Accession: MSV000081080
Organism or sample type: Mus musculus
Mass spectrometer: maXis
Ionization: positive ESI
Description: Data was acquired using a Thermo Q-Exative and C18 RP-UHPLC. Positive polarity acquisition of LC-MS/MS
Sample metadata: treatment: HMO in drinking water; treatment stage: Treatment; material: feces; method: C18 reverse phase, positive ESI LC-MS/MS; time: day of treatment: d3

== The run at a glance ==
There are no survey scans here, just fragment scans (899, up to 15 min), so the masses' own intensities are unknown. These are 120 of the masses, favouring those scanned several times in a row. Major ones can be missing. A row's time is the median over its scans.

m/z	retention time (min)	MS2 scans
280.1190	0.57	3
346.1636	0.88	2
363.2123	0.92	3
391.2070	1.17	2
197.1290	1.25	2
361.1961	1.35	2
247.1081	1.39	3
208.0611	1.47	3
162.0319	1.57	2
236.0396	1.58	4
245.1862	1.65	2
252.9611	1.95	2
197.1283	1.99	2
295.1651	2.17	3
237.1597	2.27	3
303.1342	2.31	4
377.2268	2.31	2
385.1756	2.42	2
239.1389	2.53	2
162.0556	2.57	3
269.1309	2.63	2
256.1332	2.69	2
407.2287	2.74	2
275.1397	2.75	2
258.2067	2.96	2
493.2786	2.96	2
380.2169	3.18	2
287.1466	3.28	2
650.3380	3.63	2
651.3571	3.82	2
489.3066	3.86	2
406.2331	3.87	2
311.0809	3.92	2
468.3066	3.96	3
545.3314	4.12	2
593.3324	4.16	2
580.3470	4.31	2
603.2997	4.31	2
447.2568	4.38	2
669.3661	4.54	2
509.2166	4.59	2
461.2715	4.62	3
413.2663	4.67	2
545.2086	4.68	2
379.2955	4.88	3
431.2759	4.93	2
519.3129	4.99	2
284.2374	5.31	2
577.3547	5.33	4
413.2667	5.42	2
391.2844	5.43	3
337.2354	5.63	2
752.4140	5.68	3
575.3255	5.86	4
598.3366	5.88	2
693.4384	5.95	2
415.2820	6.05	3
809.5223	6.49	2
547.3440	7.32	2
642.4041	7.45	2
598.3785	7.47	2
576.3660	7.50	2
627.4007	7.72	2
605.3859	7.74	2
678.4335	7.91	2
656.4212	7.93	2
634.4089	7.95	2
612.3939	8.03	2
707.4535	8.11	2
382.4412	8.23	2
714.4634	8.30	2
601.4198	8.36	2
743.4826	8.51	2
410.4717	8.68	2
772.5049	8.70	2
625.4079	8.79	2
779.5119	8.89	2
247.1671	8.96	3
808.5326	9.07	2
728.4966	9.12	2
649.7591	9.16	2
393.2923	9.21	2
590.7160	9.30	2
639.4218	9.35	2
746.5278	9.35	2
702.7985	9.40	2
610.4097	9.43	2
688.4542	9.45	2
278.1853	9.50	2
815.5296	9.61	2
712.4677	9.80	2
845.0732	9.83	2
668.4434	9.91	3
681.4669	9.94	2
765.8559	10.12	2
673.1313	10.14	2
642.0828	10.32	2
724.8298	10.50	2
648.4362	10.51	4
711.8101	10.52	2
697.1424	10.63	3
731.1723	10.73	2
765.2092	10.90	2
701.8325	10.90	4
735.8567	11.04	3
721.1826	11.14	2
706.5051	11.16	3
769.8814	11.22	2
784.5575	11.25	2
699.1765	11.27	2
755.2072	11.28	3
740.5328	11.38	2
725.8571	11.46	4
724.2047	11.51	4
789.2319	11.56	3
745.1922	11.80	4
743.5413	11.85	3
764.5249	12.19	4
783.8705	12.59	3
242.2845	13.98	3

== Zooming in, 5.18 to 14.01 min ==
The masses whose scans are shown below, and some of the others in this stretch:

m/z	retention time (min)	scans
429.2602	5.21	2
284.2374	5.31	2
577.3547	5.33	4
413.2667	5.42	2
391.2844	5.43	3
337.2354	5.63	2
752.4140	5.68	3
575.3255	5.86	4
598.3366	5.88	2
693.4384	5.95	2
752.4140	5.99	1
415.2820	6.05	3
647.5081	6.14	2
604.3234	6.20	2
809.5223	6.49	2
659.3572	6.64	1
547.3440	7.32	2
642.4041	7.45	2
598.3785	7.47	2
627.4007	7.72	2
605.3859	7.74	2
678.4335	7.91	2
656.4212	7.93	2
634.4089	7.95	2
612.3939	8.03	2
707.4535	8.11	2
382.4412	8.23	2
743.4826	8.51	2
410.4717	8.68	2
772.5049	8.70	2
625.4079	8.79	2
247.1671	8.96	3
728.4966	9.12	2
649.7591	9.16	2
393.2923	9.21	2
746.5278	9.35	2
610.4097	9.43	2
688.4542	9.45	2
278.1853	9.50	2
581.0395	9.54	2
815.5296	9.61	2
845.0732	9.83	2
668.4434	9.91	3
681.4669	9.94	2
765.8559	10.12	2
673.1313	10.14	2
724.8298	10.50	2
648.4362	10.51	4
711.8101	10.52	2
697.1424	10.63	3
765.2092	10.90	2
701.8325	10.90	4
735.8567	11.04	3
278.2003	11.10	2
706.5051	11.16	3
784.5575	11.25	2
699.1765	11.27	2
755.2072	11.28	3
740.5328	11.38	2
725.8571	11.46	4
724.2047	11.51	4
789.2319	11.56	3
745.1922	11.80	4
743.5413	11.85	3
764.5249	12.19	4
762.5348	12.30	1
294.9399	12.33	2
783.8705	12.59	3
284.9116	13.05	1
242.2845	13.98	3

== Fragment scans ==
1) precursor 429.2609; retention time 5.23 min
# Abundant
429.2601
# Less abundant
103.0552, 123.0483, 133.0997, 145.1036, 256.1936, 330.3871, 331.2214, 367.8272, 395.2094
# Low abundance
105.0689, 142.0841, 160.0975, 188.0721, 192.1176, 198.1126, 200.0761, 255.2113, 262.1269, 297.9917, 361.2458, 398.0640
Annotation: Best ion formula, uncertain: C24H38NaO5+. A better scan would help confirm this.

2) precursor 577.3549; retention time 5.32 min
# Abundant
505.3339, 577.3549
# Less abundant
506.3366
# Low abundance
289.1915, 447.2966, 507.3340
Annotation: Best ion formula, uncertain: C40H46N2Na+. This ion alone may not settle the call.

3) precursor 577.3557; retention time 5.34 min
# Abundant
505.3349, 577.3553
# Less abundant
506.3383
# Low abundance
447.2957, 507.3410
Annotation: Best ion formula, uncertain: C40H46N2Na+. This ion alone may not settle the call.

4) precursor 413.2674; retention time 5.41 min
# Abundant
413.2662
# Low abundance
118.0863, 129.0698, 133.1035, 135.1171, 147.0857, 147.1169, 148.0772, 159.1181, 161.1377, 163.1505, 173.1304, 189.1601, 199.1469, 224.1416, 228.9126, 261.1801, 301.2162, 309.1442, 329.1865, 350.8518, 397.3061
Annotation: Best ion formula, uncertain: C24H38NaO4+.

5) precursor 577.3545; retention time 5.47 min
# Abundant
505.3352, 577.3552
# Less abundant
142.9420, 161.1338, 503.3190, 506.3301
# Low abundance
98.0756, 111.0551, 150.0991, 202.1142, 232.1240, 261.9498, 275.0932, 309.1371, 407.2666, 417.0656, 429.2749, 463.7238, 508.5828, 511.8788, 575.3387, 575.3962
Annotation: Fragments with one fitting formula: 161.1338 C12H17+.

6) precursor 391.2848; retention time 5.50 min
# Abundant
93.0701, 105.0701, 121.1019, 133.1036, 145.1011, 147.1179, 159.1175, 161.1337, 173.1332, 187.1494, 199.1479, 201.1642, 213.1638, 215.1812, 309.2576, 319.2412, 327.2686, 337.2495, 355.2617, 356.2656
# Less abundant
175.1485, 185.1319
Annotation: Putatively 12-Ketolithocholic acid (C24H38O4, [M+H]+): CC(CCC(=O)O)C1CCC2C3CCC4CC(O)CCC4(C)C3CC(=O)C12C No standard was run, so an isomer is possible. Belongs to Steroids and steroid derivatives.
Peaks:
105.0701: C8H9+
121.1019: C9H13+
145.1011: C11H13+
147.1179: C11H15+
159.1175: C12H15+
161.1337: C12H17+
173.1332: C13H17+
175.1485: C13H19+
185.1319: C14H17+
187.1494: C14H19+
199.1479: C15H19+
201.1642: C15H21+
213.1638: C16H21+
215.1812: C16H23+
309.2576: C23H33+
319.2412: C24H31+
327.2686: C23H35O+
355.2617: C24H35O2+

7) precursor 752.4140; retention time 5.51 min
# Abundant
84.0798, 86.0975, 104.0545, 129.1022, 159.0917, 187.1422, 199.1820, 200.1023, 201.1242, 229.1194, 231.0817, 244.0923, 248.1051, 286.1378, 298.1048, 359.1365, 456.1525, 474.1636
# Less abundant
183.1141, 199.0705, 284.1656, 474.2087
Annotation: Fragments with one fitting formula: 159.0917 C10H11N2+, 86.0975 C5H12N+. Often a marker: 159.0917 (tryptophan immonium), 86.0975 (leucine or isoleucine immonium); isomers are possible.

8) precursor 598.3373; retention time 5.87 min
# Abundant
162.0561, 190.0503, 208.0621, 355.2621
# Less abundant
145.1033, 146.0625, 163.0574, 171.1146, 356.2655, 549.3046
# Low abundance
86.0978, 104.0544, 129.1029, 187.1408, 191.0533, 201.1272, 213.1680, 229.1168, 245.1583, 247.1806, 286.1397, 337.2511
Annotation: Fragments with one fitting formula: 86.0978 C5H12N+.

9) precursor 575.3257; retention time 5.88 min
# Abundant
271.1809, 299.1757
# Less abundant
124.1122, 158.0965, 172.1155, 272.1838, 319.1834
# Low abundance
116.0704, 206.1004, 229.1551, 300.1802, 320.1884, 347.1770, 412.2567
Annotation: Fragments with one fitting formula: 158.0965 C11H12N+, 124.1122 C8H14N+, 116.0704 C5H10NO2+.

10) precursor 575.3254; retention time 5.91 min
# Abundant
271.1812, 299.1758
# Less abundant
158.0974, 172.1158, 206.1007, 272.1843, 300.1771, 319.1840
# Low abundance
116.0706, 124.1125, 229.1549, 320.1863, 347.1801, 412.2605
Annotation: Fragments with one fitting formula: 158.0974 C11H12N+, 124.1125 C8H14N+, 116.0706 C5H10NO2+.

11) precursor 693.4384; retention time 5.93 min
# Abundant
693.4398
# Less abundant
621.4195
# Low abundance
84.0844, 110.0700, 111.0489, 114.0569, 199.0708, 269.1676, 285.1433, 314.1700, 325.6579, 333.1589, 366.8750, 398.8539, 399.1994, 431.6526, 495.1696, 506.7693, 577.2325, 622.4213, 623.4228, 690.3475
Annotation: Best ion formula, uncertain: C33H66NaO13+. This ion alone may not settle the call.

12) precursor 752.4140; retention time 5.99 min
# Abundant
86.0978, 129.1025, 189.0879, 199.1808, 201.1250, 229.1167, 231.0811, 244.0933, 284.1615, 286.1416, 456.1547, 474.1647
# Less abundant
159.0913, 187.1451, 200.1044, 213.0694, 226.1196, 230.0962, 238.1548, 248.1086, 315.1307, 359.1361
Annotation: Fragments with one fitting formula: 86.0978 C5H12N+. Often a marker: 86.0978 (leucine or isoleucine immonium); isomers are possible.

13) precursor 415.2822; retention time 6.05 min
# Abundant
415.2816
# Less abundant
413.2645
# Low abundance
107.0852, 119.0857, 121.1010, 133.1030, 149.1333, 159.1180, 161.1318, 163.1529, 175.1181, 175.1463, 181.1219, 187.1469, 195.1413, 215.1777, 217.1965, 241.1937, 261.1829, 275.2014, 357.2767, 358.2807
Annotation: Ion formula C24H40NaO4+; adduct and structure open.

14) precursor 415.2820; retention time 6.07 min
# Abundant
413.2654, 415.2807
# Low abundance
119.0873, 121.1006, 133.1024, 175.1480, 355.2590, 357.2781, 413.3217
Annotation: Ion formula C24H40NaO4+; adduct and structure open.

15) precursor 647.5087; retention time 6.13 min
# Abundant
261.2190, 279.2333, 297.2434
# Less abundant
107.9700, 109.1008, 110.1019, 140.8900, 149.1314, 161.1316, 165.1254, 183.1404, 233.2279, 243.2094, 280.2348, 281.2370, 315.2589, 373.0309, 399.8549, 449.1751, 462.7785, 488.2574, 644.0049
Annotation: Best ion formula, uncertain: C36H71O9+. Some main peaks are unassigned, so the spectrum may be mixed.

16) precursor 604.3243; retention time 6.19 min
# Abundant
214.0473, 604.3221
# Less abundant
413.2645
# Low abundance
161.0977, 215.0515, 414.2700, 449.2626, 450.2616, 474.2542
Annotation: C34H47NNaO7+; most likely C34H47NO7 as [M+Na]+. No structure assigned. Class: Steroids and steroid derivatives. This ion alone may not settle the call.
Peaks:
161.0977: C11H13O+
214.0473: C10H9NNaO3+
413.2645: C24H38NaO4+
450.2616: C26H37NNaO4+
604.3221: C34H47NNaO7+ precursor

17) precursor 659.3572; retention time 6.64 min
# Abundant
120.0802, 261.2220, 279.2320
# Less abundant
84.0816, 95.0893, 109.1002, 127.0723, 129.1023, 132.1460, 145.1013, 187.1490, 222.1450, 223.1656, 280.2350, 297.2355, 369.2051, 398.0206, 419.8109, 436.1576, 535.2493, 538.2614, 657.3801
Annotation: Fragments with one fitting formula: 145.1013 C11H13+, 84.0816 C5H10N+. Often a marker: 84.0816 (lysine or pipecolate immonium); isomers are possible.

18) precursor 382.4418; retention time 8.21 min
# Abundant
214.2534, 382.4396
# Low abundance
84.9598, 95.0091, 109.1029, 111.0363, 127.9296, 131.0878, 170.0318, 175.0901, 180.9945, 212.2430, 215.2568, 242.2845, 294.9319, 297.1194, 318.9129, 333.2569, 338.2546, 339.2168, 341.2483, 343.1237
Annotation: [M]+ of C26H56N; a weak lead is Didodecyl-dimethylammonium, CCCCCCCCCCCC[N+](C)(C)CCCCCCCCCCCC or something close to it.

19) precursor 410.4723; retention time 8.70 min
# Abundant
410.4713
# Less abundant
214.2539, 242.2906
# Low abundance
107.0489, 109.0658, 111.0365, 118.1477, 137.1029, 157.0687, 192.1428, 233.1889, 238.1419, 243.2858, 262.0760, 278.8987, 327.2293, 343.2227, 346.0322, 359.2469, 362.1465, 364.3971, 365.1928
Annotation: Best ion formula, uncertain: C28H60N+.

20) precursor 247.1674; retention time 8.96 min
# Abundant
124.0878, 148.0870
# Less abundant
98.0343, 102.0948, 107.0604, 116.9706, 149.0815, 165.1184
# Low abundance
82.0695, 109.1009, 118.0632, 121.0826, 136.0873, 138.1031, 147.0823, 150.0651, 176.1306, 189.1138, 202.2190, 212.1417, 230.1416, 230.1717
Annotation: Ion formula C12H19N6+; adduct and structure open. A better scan would help confirm this.
Peaks:
107.0604: C6H7N2+
109.1009: C8H13+
124.0878: C6H10N3+
136.0873: C7H10N3+
138.1031: C7H12N3+
148.0870: C8H10N3+
149.0815: C7H9N4+
189.1138: C10H13N4+
230.1416: C12H16N5+

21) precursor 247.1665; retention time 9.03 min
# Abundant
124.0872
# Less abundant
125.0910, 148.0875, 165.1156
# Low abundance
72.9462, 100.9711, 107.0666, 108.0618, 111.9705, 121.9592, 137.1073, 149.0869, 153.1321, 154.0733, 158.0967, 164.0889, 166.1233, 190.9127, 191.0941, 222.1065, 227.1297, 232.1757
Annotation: Ion formula C12H19N6+; adduct and structure open. A better scan would help confirm this.
Peaks:
124.0872: C6H10N3+
137.1073: C8H13N2+
148.0875: C8H10N3+

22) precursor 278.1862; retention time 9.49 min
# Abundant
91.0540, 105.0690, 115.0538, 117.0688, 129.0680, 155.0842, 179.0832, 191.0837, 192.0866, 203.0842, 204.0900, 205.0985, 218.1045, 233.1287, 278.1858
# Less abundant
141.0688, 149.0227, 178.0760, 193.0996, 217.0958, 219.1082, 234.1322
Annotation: Mass differences fit C2H7N to 233.1287. Fragments with one fitting formula: 91.0540 C7H7+. Often a marker: 91.0540 (benzyl or tropylium); isomers are possible.

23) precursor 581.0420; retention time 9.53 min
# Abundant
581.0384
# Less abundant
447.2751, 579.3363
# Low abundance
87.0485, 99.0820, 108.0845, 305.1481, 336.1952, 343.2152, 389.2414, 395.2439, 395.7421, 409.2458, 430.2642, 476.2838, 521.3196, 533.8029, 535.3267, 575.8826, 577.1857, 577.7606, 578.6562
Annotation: Best ion formula, uncertain: C15H23N2O18P2+.

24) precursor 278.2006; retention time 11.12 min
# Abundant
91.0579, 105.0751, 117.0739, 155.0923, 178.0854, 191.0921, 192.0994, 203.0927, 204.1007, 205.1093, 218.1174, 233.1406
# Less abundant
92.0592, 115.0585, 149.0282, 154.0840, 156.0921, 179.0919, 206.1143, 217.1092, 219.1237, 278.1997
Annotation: Not annotated.

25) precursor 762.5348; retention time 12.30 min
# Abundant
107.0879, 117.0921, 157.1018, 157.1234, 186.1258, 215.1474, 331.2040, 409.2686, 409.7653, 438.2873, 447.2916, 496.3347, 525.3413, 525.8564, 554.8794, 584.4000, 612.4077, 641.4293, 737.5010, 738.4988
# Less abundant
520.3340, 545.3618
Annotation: Fragments with one fitting formula: 157.1234 C9H17O2+, 157.1018 C12H13+, 117.0921 C6H13O2+.

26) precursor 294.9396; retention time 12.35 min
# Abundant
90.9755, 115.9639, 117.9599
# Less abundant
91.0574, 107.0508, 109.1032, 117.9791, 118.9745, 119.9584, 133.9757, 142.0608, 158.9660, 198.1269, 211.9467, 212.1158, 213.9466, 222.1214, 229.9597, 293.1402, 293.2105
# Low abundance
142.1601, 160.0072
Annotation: Unknown.

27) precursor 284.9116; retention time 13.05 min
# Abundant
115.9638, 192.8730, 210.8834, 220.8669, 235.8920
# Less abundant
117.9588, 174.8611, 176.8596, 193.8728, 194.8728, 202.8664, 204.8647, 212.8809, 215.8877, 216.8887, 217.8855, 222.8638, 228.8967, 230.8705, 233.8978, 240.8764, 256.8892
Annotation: Reads as inorganic or metal-containing ion. A better scan would help confirm this.

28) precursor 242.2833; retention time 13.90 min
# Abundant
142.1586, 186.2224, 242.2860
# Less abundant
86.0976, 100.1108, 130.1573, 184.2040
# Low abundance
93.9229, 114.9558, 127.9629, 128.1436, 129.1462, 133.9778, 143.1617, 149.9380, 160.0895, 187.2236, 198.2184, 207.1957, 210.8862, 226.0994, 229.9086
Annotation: Ion formula C16H36N+; adduct and structure open. Class: Organonitrogen compounds. A better scan would help confirm this.
Peaks:
86.0976: C5H12N+
128.1436: C8H18N+
142.1586: C9H20N+
186.2224: C12H28N+
242.2860: C16H36N+ precursor

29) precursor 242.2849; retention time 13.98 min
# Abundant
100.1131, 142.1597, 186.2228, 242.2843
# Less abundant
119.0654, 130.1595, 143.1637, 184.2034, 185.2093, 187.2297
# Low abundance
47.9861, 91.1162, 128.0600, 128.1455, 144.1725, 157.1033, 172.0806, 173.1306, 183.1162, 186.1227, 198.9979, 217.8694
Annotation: Ion formula C16H36N+; adduct and structure open. A better scan would help confirm this.
Peaks:
100.1131: C6H14N+
130.1595: C8H20N+
142.1597: C9H20N+
186.2228: C12H28N+
242.2843: C16H36N+ precursor

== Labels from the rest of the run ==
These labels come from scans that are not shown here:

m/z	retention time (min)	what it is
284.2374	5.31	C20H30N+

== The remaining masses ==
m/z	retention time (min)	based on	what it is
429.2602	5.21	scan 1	tentatively C24H38NaO5+
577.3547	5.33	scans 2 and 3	tentatively C40H46N2Na+
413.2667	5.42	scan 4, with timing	probably [M+Na]+ of the molecule that gives 391.2844 (putatively 12-Ketolithocholic acid)
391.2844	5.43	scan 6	putatively 12-Ketolithocholic acid, C24H38O4 [M+H]+
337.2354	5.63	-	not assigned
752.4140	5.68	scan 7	not assigned
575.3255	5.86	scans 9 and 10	not assigned
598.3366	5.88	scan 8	not assigned
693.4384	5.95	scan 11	tentatively C33H66NaO13+
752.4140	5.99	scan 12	not assigned
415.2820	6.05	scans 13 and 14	probably C24H40NaO4+
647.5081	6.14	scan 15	tentatively C36H71O9+ (the spectrum may be mixed)
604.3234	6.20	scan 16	probably C34H47NO7 [M+Na]+
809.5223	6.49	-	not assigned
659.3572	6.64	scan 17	not assigned
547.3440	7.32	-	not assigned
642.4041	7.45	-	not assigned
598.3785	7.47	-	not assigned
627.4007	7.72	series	probably a PEG-type polymer or detergent, one of a series 44.026 Da apart in neutral mass
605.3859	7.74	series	probably a PEG-type polymer or detergent, one of a series 44.026 Da apart in neutral mass
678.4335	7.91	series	probably a PEG-type polymer or detergent, one of a series 44.026 Da apart in neutral mass
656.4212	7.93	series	probably a PEG-type polymer or detergent, one of a series 44.026 Da apart in neutral mass
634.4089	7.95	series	probably a PEG-type polymer or detergent, one of a series 44.026 Da apart in neutral mass
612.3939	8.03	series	probably a PEG-type polymer or detergent, one of a series 44.026 Da apart in neutral mass
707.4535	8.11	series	probably a PEG-type polymer or detergent, one of a series 44.026 Da apart in neutral mass
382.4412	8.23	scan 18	tentatively Didodecyl-dimethylammonium or an isomer, C26H56N [M]+, usually a lab contaminant
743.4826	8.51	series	probably a PEG-type polymer or detergent, one of a series 44.026 Da apart in neutral mass
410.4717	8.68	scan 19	tentatively C28H60N+
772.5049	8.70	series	probably a PEG-type polymer or detergent, one of a series 44.026 Da apart in neutral mass
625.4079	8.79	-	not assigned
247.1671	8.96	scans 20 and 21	probably C12H19N6+
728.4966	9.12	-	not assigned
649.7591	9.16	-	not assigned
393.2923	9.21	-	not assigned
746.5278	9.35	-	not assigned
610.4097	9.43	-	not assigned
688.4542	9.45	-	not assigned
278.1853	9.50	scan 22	not assigned
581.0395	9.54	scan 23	tentatively C15H23N2O18P2+
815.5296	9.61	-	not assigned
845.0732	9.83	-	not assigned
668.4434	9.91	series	probably a PEG-type polymer or detergent, one of a series 44.026 Da apart in neutral mass
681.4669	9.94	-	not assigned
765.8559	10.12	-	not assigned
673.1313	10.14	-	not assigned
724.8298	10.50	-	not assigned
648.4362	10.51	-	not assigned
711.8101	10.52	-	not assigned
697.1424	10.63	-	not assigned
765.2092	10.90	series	probably a PEG-type polymer or detergent, one of a series 44.026 Da apart in neutral mass
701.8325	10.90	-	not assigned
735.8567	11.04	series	probably a PEG-type polymer or detergent, one of a series 44.026 Da apart in neutral mass
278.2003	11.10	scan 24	not assigned
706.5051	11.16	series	probably a PEG-type polymer or detergent, one of a series 44.026 Da apart in neutral mass
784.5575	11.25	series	probably a PEG-type polymer or detergent, one of a series 44.026 Da apart in neutral mass
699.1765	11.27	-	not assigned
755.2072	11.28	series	probably a PEG-type polymer or detergent, one of a series 44.026 Da apart in neutral mass
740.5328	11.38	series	probably a PEG-type polymer or detergent, one of a series 44.026 Da apart in neutral mass
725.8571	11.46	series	probably a PEG-type polymer or detergent, one of a series 44.026 Da apart in neutral mass
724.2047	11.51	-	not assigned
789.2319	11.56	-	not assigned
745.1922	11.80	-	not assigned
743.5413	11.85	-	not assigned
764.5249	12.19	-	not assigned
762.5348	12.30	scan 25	not assigned
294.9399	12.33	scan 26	not assigned
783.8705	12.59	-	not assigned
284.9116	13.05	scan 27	probably an inorganic or metal-containing ion
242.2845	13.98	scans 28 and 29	probably C16H36N+

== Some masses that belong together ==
- At 5.43 min, 2 masses probably come from one molecule, putatively 12-Ketolithocholic acid (C24H38O4): 391.2844 [M+H]+ and 413.2667 [M+Na]+.